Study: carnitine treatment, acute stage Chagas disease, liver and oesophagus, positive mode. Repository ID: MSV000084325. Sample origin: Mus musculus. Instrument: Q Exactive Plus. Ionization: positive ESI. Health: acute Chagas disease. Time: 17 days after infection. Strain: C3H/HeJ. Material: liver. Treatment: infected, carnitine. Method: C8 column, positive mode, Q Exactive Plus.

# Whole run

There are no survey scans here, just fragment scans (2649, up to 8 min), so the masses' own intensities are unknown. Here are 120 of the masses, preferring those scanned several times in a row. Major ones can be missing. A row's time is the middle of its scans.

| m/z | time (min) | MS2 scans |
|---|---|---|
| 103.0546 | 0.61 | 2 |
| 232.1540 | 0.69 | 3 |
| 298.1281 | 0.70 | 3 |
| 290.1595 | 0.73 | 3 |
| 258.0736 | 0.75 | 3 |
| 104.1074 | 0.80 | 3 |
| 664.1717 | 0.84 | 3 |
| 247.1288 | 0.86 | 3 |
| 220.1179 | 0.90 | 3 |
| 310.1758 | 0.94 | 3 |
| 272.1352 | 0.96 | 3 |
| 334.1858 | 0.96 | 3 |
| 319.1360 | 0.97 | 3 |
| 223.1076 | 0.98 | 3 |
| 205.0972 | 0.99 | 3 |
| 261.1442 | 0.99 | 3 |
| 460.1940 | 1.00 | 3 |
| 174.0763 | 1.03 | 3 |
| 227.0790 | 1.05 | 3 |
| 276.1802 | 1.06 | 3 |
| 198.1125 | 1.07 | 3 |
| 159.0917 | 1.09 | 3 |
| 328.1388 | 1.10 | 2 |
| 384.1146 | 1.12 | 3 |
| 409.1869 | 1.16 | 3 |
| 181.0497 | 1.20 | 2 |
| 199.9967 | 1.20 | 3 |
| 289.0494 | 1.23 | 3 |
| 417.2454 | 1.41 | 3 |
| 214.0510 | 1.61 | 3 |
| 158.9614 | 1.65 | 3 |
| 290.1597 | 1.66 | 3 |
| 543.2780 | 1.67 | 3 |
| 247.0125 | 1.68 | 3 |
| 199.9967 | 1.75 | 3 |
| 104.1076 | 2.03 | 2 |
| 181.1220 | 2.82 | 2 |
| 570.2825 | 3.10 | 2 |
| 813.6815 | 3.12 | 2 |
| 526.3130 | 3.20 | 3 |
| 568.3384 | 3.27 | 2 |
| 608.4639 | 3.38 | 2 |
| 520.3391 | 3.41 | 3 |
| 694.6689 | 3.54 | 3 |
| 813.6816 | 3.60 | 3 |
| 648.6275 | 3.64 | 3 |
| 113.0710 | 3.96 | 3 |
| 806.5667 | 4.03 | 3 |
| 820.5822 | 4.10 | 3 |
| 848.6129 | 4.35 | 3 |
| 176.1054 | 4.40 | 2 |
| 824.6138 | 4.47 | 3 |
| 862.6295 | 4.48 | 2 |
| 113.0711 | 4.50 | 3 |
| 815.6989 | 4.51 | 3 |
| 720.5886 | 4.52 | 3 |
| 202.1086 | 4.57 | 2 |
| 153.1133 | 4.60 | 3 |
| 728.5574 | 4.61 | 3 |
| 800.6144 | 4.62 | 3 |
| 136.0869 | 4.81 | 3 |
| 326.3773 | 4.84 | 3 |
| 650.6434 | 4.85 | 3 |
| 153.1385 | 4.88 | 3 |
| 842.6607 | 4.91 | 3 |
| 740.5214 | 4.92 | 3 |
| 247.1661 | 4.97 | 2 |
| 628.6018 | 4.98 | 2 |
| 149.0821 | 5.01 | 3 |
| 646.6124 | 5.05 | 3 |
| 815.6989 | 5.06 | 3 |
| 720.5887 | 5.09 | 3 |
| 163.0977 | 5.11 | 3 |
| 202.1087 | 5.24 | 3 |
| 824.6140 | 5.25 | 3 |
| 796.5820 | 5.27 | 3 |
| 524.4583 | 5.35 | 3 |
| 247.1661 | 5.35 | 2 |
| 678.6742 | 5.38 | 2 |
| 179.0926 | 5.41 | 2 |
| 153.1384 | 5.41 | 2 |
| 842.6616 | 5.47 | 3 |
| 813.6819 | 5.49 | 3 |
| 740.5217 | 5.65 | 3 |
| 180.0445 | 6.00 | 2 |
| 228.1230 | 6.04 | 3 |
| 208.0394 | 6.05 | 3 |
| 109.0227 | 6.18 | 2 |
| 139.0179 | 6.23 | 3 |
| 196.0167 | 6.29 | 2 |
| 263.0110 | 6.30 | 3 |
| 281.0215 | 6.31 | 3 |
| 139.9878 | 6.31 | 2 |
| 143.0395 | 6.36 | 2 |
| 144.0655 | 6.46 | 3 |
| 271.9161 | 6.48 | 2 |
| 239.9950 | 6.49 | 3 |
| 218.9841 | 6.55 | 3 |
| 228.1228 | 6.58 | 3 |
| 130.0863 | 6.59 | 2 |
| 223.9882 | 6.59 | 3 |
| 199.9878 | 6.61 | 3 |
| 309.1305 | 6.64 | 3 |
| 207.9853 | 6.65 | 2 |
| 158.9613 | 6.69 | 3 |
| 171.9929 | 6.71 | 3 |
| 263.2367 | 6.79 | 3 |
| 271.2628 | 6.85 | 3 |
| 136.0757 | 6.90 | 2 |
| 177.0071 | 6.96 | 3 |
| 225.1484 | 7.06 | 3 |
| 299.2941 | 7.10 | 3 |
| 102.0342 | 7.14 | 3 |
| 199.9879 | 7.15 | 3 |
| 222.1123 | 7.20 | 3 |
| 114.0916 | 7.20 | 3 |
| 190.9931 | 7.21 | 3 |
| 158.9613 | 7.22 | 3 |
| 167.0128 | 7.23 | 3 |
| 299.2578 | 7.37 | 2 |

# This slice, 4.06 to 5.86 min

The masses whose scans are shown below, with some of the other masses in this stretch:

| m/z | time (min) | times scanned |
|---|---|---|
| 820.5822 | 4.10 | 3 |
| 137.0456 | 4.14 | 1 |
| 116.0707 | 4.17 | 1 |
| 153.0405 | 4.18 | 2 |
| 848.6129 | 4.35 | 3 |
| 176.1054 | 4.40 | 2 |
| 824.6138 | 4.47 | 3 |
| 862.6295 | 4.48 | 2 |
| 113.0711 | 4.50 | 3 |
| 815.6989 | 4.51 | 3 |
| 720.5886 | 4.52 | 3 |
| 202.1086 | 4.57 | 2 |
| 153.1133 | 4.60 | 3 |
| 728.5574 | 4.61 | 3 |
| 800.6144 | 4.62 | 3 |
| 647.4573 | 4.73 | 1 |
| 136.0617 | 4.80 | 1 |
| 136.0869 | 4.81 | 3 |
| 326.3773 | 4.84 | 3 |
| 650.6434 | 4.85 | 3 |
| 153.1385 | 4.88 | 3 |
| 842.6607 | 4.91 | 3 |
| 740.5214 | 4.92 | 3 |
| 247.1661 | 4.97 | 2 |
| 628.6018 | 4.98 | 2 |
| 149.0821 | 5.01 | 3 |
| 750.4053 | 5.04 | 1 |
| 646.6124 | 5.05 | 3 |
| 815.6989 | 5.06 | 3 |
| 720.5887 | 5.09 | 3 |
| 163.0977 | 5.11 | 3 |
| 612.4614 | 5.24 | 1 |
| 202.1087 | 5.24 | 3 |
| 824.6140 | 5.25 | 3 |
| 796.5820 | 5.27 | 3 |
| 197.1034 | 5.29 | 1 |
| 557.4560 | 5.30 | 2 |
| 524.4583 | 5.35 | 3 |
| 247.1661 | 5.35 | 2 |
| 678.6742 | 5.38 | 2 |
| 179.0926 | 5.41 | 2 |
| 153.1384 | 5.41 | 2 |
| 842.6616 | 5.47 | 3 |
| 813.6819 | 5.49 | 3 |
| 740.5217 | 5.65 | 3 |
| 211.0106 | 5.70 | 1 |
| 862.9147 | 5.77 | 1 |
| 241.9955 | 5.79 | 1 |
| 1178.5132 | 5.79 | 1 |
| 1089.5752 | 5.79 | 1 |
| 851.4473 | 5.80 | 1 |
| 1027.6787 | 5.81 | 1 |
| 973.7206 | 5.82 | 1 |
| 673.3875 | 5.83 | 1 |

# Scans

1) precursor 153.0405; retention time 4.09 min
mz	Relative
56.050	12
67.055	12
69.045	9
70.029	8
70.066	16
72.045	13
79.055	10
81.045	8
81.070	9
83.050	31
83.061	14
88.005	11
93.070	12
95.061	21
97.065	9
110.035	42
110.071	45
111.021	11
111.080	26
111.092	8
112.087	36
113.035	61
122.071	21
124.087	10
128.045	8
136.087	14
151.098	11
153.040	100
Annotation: Tentative composition C5H5N4O2+. A better scan would help confirm this.

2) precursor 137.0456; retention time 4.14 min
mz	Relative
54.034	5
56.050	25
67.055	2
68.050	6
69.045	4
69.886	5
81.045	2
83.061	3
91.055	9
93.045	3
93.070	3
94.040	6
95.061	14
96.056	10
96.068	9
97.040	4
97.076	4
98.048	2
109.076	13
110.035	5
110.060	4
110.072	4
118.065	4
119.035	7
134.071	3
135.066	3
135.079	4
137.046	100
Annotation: Likely formula C5H4N4O ([M+H]+, ion C5H5N4O+).

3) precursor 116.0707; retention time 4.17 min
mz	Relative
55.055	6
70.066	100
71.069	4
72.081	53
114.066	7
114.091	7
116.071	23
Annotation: Tentatively Proline, O=C(O)C1CCCN1 (C5H9NO2, [M+H]+). (p = 0.68).
Assigned peaks: 55.055 C4H7+ (CH3NO2 lost) | 70.066 C4H8N+ (CH2O2 lost) | 72.081 C4H10N+ (CO2 lost) | 116.071 precursor
Chance of each structure for C5H9NO2 [M+H]+: Proline, O=C(O)C1CCCN1 0.68 | 2-imino-3-methylbutanoic acid, CC(C)C(=N)C(=O)O 0.04 | 2-(prop-1-enylamino)acetic acid, CC=CNCC(=O)O 0.03 | none of these 0.25

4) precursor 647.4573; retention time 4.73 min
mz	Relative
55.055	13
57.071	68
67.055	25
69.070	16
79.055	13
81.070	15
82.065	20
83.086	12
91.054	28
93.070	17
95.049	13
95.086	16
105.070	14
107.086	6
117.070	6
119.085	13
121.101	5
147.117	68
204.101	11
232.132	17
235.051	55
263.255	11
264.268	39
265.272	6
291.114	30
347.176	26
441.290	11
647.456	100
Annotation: Likely formula C42H63O3P ([M+H]+, ion C42H64O3P+). (p = 0.88).
Assigned peaks: 55.055 C4H7+ | 57.071 C4H9+ | 67.055 C5H7+ | 69.070 C5H9+ | 79.055 C6H7+ | 81.070 C6H9+ | 83.086 C6H11+ | 91.054 C7H7+ | 93.070 C7H9+ | 95.086 C7H11+ | 105.070 C8H9+ | 107.086 C8H11+ | 117.070 C9H9+ | 119.085 C9H11+ | 121.101 C9H13+ | 147.117 C11H15+ | 235.051 C12H12O3P+ | 291.114 C16H20O3P+ | 347.176 C20H28O3P+ | 647.456 precursor

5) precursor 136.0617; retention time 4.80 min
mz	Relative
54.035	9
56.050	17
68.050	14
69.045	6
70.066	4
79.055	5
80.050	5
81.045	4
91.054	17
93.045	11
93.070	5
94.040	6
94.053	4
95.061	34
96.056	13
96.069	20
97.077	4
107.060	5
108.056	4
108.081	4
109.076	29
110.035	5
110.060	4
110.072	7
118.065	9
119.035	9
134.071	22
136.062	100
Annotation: The ion is C5H6N5+.

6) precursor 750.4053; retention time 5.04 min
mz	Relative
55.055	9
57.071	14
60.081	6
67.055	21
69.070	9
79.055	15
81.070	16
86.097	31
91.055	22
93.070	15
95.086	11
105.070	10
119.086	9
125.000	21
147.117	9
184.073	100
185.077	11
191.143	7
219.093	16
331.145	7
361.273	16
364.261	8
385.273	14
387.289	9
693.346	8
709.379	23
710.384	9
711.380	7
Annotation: Small ions: 147.117 C11H15+, 119.086 C9H11+, 105.070 C8H9+, 95.086 C7H11+, 93.070 C7H9+, 91.055 C7H7+, 86.097 C5H12N+, 81.070 C6H9+, 79.055 C6H7+, 69.070 C5H9+, 67.055 C5H7+, 60.081 C3H10N+, 57.071 C4H9+, 55.055 C4H7+. Commonly read as 91.055 (benzyl or tropylium), though other structures fit. No confident formula. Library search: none.

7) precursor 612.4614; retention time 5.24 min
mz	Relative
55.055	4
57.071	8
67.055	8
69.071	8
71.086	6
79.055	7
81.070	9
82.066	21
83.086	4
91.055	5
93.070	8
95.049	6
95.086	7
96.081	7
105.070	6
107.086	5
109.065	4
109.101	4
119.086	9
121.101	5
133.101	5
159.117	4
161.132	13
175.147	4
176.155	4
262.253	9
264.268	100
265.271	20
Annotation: Candidate ion formulas, none certain: C38H62NO5+ 0.62. If C38H62NO5+: fragment formulas: 264.268 C18H34N+, 262.253 C18H32N+, 161.132 C12H17+, 133.101 C10H13+, 121.101 C9H13+, 119.086 C9H11+, 109.101 C8H13+, 107.086 C8H11+, 105.070 C8H9+, 95.086 C7H11+, 95.049 C6H7O+, 93.070 C7H9+, 91.055 C7H7+, 81.070 C6H9+, 79.055 C6H7+, 71.086 C5H11+, 69.071 C5H9+, 67.055 C5H7+, 57.071 C4H9+, 55.055 C4H7+. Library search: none.

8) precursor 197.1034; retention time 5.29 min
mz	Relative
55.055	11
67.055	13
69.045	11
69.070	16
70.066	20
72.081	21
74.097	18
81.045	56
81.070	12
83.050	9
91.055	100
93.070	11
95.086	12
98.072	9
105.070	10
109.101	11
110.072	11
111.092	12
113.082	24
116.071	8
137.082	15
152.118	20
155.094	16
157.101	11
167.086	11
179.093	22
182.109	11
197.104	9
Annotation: Tentative composition C8H13N4O2+. (p = 0.69).
Assigned peaks: 55.055 C4H7+ | 67.055 C5H7+ | 69.045 C3H5N2+ | 69.070 C5H9+ | 70.066 C4H8N+ | 72.081 C4H10N+ | 81.045 C4H5N2+ | 81.070 C6H9+ | 98.072 C4H8N3+ (C4H5NO2 lost) | 110.072 C5H8N3+ (C3H5NO2 lost) | 111.092 C6H11N2+ (C2H2N2O2 lost) | 113.082 C4H9N4+ (C4H4O2 lost) | 116.071 C5H10NO2+ (C3H3N3 lost) | 137.082 C6H9N4+ (C2H4O2 lost) | 179.093 C8H11N4O+ (H2O lost) | 197.104 precursor

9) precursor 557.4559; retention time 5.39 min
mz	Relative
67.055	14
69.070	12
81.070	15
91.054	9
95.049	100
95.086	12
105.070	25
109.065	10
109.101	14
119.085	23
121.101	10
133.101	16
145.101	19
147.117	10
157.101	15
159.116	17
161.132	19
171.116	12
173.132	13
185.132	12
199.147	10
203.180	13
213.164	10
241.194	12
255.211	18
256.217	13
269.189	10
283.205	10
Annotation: Tentative composition C36H61O4+. (p = 0.69).
Assigned peaks: 67.055 C5H7+ | 69.070 C5H9+ | 81.070 C6H9+ | 91.054 C7H7+ | 95.049 C6H7O+ | 95.086 C7H11+ | 105.070 C8H9+ | 109.065 C7H9O+ | 109.101 C8H13+ | 119.085 C9H11+ | 121.101 C9H13+ | 133.101 C10H13+ | 145.101 C11H13+ | 147.117 C11H15+ | 157.101 C12H13+ | 159.116 C12H15+ | 161.132 C12H17+ | 171.116 C13H15+ | 173.132 C13H17+ | 185.132 C14H17+ | 199.147 C15H19+ | 203.180 C15H23+ | 213.164 C16H21+ | 241.194 C18H25+ | 255.211 C19H27+ | 283.205 C20H27O+

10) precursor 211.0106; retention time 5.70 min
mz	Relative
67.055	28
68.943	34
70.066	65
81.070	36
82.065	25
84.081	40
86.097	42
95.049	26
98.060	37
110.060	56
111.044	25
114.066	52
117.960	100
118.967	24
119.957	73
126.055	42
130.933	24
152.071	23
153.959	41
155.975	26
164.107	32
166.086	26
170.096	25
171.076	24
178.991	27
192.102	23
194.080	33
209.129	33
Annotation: No confident formula. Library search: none.

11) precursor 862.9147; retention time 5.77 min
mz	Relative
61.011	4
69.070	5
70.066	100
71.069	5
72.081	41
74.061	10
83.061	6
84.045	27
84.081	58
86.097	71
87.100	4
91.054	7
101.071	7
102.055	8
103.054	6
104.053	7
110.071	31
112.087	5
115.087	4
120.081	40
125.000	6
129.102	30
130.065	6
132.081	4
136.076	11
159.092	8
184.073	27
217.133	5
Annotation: Small ions: 159.092 C10H11N2+, 130.065 C9H8N+, 120.081 C8H10N+, 103.054 C8H7+, 102.055 C4H8NO2+, 101.071 C4H9N2O+, 91.054 C7H7+, 86.097 C5H12N+, 84.081 C5H10N+, 84.045 C4H6NO+, 83.061 C4H7N2+, 74.061 C3H8NO+, 72.081 C4H10N+, 70.066 C4H8N+, 69.070 C5H9+. Commonly read as 120.081 (phenylalanine immonium), 84.081 (lysine or pipecolate immonium), 84.045 (glutamate or glutamine fragment), though other structures fit. No confident formula. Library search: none.

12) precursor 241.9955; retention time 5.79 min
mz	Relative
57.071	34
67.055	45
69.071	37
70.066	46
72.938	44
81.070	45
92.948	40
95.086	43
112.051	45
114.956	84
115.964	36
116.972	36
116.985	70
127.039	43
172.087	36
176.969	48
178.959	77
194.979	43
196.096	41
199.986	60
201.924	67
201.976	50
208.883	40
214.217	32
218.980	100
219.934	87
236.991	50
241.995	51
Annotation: Precursor loses C2H2O to 199.986. No confident formula. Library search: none.

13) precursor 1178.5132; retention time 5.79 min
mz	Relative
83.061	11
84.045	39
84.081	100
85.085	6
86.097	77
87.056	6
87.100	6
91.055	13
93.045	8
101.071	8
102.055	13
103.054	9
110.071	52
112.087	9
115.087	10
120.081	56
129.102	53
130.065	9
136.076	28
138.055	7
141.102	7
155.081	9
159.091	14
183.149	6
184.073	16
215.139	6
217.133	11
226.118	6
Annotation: Small ions: 159.091 C10H11N2+, 130.065 C9H8N+, 120.081 C8H10N+, 115.087 C5H11N2O+, 103.054 C8H7+, 102.055 C4H8NO2+, 101.071 C4H9N2O+, 93.045 C5H5N2+, 91.055 C7H7+, 87.056 C3H7N2O+, 86.097 C5H12N+, 84.081 C5H10N+, 84.045 C4H6NO+, 83.061 C4H7N2+. Commonly read as 120.081 (phenylalanine immonium), 84.081 (lysine or pipecolate immonium), 84.045 (glutamate or glutamine fragment), though other structures fit. No confident formula. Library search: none.

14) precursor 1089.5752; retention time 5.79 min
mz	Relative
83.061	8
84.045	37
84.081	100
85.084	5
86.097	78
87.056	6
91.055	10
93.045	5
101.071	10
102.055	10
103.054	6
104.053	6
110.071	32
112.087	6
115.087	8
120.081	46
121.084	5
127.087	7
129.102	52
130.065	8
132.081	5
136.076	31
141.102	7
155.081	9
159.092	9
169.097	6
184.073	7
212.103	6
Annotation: Small ions: 159.092 C10H11N2+, 130.065 C9H8N+, 120.081 C8H10N+, 115.087 C5H11N2O+, 103.054 C8H7+, 102.055 C4H8NO2+, 101.071 C4H9N2O+, 91.055 C7H7+, 87.056 C3H7N2O+, 86.097 C5H12N+, 84.081 C5H10N+, 84.045 C4H6NO+, 83.061 C4H7N2+. Commonly read as 120.081 (phenylalanine immonium), 84.081 (lysine or pipecolate immonium), 84.045 (glutamate or glutamine fragment), though other structures fit. No confident formula. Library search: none.

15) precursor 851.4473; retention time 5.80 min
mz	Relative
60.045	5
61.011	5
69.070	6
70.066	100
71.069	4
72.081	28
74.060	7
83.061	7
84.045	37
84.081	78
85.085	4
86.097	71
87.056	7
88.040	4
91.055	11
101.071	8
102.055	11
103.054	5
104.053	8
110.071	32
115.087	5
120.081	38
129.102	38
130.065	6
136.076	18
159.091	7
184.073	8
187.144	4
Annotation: Small ions: 159.091 C10H11N2+, 130.065 C9H8N+, 120.081 C8H10N+, 103.054 C8H7+, 102.055 C4H8NO2+, 101.071 C4H9N2O+, 91.055 C7H7+, 87.056 C3H7N2O+, 86.097 C5H12N+, 84.081 C5H10N+, 84.045 C4H6NO+, 83.061 C4H7N2+, 74.060 C3H8NO+, 72.081 C4H10N+, 70.066 C4H8N+, 69.070 C5H9+. Commonly read as 120.081 (phenylalanine immonium), 84.081 (lysine or pipecolate immonium), 84.045 (glutamate or glutamine fragment), though other structures fit. No confident formula. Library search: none.

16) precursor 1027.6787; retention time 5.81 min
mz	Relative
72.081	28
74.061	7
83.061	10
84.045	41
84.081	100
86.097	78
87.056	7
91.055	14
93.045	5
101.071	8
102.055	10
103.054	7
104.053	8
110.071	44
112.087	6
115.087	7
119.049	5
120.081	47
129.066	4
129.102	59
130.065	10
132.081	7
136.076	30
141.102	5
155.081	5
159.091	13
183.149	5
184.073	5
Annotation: Small ions: 132.081 C9H10N+, 130.065 C9H8N+, 120.081 C8H10N+, 115.087 C5H11N2O+, 103.054 C8H7+, 102.055 C4H8NO2+, 101.071 C4H9N2O+, 91.055 C7H7+, 87.056 C3H7N2O+, 86.097 C5H12N+, 84.081 C5H10N+, 84.045 C4H6NO+, 83.061 C4H7N2+, 74.061 C3H8NO+, 72.081 C4H10N+. Commonly read as 120.081 (phenylalanine immonium), 84.081 (lysine or pipecolate immonium), 84.045 (glutamate or glutamine fragment), though other structures fit. No confident formula. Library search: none.

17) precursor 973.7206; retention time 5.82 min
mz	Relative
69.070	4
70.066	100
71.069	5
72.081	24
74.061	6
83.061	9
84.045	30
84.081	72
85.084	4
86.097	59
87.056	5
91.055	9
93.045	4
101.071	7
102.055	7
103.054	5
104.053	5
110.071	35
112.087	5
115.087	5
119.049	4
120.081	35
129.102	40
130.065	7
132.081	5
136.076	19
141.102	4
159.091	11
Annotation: Small ions: 159.091 C10H11N2+, 130.065 C9H8N+, 120.081 C8H10N+, 115.087 C5H11N2O+, 102.055 C4H8NO2+, 101.071 C4H9N2O+, 91.055 C7H7+, 87.056 C3H7N2O+, 86.097 C5H12N+, 84.081 C5H10N+, 84.045 C4H6NO+, 83.061 C4H7N2+, 74.061 C3H8NO+, 72.081 C4H10N+, 70.066 C4H8N+. Commonly read as 120.081 (phenylalanine immonium), 86.097 (leucine or isoleucine immonium), 84.081 (lysine or pipecolate immonium), though other structures fit. No confident formula. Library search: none.

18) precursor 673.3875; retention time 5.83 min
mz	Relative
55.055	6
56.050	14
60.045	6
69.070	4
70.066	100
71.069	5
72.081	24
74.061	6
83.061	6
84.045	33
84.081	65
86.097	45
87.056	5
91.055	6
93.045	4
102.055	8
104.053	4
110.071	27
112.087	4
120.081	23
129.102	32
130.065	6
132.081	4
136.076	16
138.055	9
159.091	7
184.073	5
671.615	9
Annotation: Small ions: 159.091 C10H11N2+, 130.065 C9H8N+, 120.081 C8H10N+, 102.055 C4H8NO2+, 91.055 C7H7+, 86.097 C5H12N+, 84.081 C5H10N+, 84.045 C4H6NO+, 83.061 C4H7N2+, 74.061 C3H8NO+, 72.081 C4H10N+, 70.066 C4H8N+, 60.045 C2H6NO+, 56.050 C3H6N+, 55.055 C4H7+. Commonly read as 120.081 (phenylalanine immonium), 84.081 (lysine or pipecolate immonium), 84.045 (glutamate or glutamine fragment), though other structures fit. No confident formula. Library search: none.

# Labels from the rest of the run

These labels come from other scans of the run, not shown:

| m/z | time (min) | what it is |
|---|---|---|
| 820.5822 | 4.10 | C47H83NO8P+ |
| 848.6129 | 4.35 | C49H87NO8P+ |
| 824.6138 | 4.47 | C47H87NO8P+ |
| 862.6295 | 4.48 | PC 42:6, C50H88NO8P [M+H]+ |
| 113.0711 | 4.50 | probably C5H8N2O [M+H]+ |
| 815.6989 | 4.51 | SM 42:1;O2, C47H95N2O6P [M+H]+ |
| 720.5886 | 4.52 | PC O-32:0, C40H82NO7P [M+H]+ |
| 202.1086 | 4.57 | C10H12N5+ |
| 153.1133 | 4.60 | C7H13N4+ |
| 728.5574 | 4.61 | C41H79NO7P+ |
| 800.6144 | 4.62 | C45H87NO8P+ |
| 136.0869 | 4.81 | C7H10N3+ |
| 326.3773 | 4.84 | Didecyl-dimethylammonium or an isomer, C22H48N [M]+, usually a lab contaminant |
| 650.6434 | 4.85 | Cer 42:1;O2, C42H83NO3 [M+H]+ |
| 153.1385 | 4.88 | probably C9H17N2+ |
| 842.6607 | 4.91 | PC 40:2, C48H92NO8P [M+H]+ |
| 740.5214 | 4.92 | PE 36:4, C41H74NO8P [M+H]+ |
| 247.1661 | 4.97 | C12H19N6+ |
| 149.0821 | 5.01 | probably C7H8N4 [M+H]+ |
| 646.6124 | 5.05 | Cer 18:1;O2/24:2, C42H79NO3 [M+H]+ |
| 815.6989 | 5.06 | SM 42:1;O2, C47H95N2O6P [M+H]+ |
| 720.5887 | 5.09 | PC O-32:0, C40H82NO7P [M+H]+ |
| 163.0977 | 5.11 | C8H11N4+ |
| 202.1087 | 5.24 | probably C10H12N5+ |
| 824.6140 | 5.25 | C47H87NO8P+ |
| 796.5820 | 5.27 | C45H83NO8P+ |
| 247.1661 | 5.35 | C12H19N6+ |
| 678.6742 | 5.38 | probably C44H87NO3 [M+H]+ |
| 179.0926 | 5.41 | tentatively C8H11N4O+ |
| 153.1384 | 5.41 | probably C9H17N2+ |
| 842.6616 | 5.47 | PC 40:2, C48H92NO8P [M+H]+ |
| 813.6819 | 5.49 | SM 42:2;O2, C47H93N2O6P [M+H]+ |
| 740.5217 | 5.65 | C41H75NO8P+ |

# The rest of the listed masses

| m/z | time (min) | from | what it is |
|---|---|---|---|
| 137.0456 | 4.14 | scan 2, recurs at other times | probably C5H4N4O [M+H]+ (perhaps background, or a peak's tail) |
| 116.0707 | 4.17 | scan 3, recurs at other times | tentatively Proline, C5H9NO2 [M+H]+ (perhaps background, or a peak's tail) |
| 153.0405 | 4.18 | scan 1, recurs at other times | tentatively C5H5N4O2+ (perhaps background, or a peak's tail) |
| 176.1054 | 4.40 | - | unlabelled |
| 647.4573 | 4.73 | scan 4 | probably C42H63O3P [M+H]+ |
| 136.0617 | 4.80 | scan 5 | probably C5H6N5+ |
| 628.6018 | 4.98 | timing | probably [M+H-H2O]+ of the molecule that gives 646.6124 (Cer 18:1;O2/24:2) |
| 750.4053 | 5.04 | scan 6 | unlabelled |
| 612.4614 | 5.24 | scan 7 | unlabelled |
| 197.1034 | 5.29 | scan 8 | tentatively C8H13N4O2+ |
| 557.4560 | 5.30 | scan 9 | tentatively C36H61O4+ |
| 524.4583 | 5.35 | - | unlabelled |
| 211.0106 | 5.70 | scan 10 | unlabelled |
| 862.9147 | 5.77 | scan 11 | unlabelled |
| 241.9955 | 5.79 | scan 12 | unlabelled |
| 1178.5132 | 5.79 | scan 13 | unlabelled |
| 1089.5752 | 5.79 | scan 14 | unlabelled |
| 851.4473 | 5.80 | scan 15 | unlabelled |
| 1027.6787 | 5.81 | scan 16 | unlabelled |
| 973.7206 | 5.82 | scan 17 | unlabelled |
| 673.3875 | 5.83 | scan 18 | unlabelled |

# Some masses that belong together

- At 5.05 min, 2 masses probably come from one molecule, Cer 18:1;O2/24:2 (C42H79NO3): 646.6124 [M+H]+ and 628.6018 [M+H-H2O]+.